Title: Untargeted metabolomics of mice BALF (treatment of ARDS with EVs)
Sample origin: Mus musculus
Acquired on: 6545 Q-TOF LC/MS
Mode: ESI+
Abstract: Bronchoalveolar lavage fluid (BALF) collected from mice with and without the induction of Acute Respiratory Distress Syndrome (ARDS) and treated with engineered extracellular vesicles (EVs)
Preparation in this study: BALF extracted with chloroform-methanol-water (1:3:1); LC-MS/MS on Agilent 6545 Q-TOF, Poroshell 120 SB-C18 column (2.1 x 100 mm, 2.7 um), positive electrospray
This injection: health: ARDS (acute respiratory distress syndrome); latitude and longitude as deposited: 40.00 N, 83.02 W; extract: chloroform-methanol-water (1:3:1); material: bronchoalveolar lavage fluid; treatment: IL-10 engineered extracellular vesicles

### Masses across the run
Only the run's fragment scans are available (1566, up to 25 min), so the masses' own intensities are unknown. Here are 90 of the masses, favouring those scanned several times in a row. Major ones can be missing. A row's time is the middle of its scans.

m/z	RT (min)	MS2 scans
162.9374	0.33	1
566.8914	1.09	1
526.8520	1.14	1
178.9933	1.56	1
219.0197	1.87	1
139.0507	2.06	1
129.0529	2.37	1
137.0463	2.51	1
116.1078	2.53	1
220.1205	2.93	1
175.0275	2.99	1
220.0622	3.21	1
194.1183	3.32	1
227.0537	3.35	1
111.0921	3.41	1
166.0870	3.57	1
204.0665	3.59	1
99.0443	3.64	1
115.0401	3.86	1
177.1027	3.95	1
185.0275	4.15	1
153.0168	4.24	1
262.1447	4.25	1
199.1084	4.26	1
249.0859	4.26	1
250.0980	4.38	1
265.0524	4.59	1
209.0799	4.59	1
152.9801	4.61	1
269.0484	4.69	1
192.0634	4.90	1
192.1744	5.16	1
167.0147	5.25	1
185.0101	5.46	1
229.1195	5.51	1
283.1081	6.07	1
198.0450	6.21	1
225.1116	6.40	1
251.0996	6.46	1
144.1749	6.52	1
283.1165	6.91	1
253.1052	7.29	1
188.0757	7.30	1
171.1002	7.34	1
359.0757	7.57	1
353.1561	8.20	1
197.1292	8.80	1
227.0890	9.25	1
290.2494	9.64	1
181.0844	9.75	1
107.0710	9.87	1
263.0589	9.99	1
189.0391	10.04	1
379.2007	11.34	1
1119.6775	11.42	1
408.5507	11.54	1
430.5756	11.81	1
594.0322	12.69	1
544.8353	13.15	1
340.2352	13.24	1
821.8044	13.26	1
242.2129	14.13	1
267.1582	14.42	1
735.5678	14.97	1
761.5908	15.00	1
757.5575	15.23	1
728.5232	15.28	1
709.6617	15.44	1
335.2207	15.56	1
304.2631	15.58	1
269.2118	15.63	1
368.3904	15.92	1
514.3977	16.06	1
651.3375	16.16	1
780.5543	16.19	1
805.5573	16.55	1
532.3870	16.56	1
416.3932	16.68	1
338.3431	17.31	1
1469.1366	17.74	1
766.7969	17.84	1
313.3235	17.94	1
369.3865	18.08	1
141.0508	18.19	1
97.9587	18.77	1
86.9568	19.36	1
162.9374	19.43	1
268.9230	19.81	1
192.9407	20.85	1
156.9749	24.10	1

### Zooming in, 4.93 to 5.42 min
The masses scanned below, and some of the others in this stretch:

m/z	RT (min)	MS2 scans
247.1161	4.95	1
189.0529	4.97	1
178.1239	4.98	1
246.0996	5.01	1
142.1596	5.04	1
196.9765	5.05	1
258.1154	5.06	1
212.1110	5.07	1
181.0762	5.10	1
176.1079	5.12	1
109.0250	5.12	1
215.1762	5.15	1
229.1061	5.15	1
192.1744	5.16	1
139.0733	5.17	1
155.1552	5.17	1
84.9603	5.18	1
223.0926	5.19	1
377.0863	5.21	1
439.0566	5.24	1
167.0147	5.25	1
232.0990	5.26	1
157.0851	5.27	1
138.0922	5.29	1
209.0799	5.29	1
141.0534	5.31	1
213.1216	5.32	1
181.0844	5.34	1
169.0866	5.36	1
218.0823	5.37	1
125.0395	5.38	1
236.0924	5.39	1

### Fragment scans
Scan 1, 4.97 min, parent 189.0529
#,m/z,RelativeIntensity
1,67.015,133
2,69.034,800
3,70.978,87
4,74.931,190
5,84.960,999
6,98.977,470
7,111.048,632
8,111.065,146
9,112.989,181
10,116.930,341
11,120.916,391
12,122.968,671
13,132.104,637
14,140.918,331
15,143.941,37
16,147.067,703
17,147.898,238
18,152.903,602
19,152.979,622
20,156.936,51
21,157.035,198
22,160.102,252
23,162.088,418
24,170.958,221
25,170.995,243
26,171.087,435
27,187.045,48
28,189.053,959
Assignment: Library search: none. No confident formula.

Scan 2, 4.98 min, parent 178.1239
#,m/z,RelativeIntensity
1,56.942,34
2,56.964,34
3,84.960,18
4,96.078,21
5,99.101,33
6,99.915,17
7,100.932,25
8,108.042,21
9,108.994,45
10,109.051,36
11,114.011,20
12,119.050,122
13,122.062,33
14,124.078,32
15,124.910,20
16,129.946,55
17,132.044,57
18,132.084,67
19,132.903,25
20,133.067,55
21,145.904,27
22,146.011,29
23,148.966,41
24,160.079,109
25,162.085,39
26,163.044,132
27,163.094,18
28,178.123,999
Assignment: Ion formula probably C11H16NO+. The call may need more than this one scan.

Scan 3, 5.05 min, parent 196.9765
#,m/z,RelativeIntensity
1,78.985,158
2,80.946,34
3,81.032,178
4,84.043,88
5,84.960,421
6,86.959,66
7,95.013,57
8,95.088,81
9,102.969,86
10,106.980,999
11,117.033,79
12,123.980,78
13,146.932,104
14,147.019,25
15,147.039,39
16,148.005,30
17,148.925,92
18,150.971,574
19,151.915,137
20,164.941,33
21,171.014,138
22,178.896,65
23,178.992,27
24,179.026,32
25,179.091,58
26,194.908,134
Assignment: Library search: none. No confident formula. Losses from the precursor: CH2O2 to 150.971.

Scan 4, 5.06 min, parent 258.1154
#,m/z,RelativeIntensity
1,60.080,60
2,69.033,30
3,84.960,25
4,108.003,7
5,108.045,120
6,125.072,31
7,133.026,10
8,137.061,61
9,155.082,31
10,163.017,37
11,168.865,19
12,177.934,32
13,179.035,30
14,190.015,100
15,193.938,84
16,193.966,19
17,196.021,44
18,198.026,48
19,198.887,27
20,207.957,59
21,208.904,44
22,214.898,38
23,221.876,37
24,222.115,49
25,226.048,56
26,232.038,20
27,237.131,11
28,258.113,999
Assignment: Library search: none. No confident formula.

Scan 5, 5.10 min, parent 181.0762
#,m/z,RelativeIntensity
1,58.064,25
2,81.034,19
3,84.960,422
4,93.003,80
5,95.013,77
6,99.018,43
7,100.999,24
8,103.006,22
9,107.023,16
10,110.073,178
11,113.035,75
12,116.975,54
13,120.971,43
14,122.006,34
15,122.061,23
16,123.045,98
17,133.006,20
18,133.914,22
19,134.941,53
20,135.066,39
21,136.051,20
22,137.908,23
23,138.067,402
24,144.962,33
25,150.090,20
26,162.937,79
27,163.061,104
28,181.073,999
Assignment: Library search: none. No confident formula.

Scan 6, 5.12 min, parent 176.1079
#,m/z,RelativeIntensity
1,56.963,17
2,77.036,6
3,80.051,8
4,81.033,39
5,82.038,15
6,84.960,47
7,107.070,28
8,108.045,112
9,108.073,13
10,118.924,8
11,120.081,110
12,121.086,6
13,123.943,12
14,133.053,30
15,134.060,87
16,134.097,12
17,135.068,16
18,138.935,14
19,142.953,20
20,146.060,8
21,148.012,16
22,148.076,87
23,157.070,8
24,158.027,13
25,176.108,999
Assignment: C11H14NO+; most likely C11H13NO as [M+H]+. No structure assigned.
Peaks:
176.108: C11H14NO+ (precursor)
148.076: C9H10NO+
146.060: C9H8NO+
134.097: C9H12N+
134.060: C8H8NO+
120.081: C8H10N+
108.045: C6H6NO+
81.033: C5H5O+
80.051: C5H6N+

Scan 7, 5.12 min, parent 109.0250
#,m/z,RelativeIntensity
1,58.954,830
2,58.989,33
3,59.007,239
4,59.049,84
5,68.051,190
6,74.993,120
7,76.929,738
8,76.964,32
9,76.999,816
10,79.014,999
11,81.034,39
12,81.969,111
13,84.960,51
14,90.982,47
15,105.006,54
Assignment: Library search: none. No confident formula. Losses from the precursor: CH2O to 79.014, CH4O to 76.999.

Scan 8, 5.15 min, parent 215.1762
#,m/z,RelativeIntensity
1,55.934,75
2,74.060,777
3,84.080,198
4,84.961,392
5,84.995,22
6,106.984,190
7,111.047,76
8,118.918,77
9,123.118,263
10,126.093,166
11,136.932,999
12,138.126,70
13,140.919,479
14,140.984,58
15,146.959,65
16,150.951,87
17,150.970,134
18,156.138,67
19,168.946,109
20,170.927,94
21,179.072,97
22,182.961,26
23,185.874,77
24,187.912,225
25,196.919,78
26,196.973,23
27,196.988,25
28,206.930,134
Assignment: Ion formula probably C11H23N2O2+. The call may need more than this one scan. Some main peaks are unassigned, so the spectrum may be mixed.

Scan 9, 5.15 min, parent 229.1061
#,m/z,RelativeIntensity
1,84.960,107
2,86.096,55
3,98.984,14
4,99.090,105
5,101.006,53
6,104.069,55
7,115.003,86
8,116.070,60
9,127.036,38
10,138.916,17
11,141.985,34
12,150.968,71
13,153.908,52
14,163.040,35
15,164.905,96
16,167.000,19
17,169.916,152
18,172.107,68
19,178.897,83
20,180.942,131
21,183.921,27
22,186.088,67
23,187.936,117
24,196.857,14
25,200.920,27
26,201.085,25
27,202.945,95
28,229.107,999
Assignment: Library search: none. No confident formula.

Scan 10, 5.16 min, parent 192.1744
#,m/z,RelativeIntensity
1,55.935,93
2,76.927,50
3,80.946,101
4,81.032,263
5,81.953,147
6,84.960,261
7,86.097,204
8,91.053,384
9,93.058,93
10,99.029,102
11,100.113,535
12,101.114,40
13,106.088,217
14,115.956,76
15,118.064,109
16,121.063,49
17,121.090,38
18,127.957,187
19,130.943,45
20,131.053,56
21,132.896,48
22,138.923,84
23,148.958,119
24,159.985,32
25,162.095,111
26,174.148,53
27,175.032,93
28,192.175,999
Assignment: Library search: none. No confident formula.

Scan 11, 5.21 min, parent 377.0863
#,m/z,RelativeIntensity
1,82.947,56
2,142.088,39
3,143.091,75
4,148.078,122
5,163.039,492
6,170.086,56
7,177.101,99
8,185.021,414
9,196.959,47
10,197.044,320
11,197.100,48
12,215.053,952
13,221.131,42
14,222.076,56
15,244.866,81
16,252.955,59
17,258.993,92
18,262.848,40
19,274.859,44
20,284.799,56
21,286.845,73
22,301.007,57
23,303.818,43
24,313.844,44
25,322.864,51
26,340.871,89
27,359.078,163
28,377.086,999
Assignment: Ion formula probably C16H18NaO9+. The call may need more than this one scan.
Peaks:
377.086: C16H18NaO9+ (precursor)
359.078: C16H16NaO8+
215.053: C7H12NaO6+
185.021: C9H6NaO3+
163.039: C9H7O3+

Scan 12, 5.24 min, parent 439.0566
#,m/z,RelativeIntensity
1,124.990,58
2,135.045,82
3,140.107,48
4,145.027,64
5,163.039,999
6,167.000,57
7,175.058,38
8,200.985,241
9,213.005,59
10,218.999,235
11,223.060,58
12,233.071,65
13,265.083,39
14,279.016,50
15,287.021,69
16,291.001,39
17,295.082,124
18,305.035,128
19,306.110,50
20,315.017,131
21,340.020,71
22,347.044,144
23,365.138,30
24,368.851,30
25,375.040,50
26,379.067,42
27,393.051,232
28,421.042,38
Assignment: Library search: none. Tentative formulas, best first: C16H15N4O9S+, score 0.12; C17H16N2O10P+, score 0.11. Losses from the precursor: CH2O2 to 393.051.

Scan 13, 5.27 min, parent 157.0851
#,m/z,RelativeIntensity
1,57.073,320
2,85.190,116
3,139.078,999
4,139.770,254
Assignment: Ion formula probably C6H14NaO3+. Another ion of the same compound would help confirm this.

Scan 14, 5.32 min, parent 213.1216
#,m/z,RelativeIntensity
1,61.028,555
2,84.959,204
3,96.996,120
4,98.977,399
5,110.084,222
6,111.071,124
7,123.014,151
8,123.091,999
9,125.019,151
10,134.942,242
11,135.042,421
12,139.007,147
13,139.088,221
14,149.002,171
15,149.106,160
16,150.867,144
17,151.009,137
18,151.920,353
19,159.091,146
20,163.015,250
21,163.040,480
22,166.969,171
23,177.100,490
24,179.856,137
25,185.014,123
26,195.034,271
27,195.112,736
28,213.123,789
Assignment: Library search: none. No confident formula. Losses from the precursor: H2O to 195.112, 2 H2O to 177.100, CH2O2 + H2O to 149.106.

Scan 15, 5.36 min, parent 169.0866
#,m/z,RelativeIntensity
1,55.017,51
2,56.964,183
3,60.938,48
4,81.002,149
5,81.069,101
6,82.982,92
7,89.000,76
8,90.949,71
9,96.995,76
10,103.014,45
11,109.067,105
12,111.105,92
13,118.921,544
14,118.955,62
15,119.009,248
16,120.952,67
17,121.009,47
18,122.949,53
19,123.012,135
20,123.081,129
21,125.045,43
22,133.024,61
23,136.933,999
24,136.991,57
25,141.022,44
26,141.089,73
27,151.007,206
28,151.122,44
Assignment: Ion formula probably C9H13O3+. Some main peaks are unassigned, so the spectrum may be mixed.

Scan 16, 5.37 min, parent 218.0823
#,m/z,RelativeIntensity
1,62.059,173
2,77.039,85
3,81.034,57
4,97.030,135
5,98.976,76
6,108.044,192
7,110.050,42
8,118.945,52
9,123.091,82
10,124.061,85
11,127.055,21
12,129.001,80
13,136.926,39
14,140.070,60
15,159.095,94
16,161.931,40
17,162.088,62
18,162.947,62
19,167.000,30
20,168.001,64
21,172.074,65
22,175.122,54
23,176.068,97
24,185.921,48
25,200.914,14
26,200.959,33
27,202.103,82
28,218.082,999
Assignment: Ion formula probably C12H12NO3+.

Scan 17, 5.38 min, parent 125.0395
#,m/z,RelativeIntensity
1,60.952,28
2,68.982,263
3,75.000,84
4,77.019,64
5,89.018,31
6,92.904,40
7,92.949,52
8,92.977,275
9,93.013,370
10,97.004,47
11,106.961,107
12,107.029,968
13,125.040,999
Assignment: Likely aluminium adduct ion: AlC2H10O4+.

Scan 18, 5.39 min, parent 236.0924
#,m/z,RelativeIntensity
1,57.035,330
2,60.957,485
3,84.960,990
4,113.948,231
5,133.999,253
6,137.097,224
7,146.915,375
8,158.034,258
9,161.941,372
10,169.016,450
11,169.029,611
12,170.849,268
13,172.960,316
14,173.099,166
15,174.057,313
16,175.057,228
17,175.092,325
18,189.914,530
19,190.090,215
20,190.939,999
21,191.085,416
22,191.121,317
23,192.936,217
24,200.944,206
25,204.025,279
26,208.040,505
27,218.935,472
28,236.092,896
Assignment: Ion formula probably C12H14NO4+. Another ion of the same compound would help confirm this. Some main peaks are unassigned, so the spectrum may be mixed.

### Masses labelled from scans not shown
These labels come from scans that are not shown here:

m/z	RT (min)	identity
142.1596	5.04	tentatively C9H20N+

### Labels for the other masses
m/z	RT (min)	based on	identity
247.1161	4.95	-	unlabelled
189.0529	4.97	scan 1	unlabelled
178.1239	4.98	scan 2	tentatively C11H16NO+
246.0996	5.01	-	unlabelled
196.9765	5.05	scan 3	unlabelled
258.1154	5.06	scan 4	unlabelled
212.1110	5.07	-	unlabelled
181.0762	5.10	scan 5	unlabelled
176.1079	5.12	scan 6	probably C11H13NO [M+H]+
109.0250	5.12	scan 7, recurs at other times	unlabelled (perhaps background, or a peak's tail)
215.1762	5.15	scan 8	tentatively C11H23N2O2+ (the spectrum may be mixed)
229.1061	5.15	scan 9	unlabelled
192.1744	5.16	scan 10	unlabelled
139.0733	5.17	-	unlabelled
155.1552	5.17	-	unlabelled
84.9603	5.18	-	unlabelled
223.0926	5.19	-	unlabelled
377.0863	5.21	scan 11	tentatively C16H18NaO9+
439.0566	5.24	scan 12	unlabelled
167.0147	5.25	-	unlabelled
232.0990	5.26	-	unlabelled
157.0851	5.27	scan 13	tentatively C6H14NaO3+
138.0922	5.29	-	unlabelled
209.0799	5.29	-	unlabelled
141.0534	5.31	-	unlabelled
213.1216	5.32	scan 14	unlabelled
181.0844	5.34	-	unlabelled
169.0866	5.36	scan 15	tentatively C9H13O3+ (the spectrum may be mixed)
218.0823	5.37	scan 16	tentatively C12H12NO3+
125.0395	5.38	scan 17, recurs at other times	probably an aluminium adduct ion (perhaps background, or a peak's tail)
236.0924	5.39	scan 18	tentatively C12H14NO4+ (the spectrum may be mixed)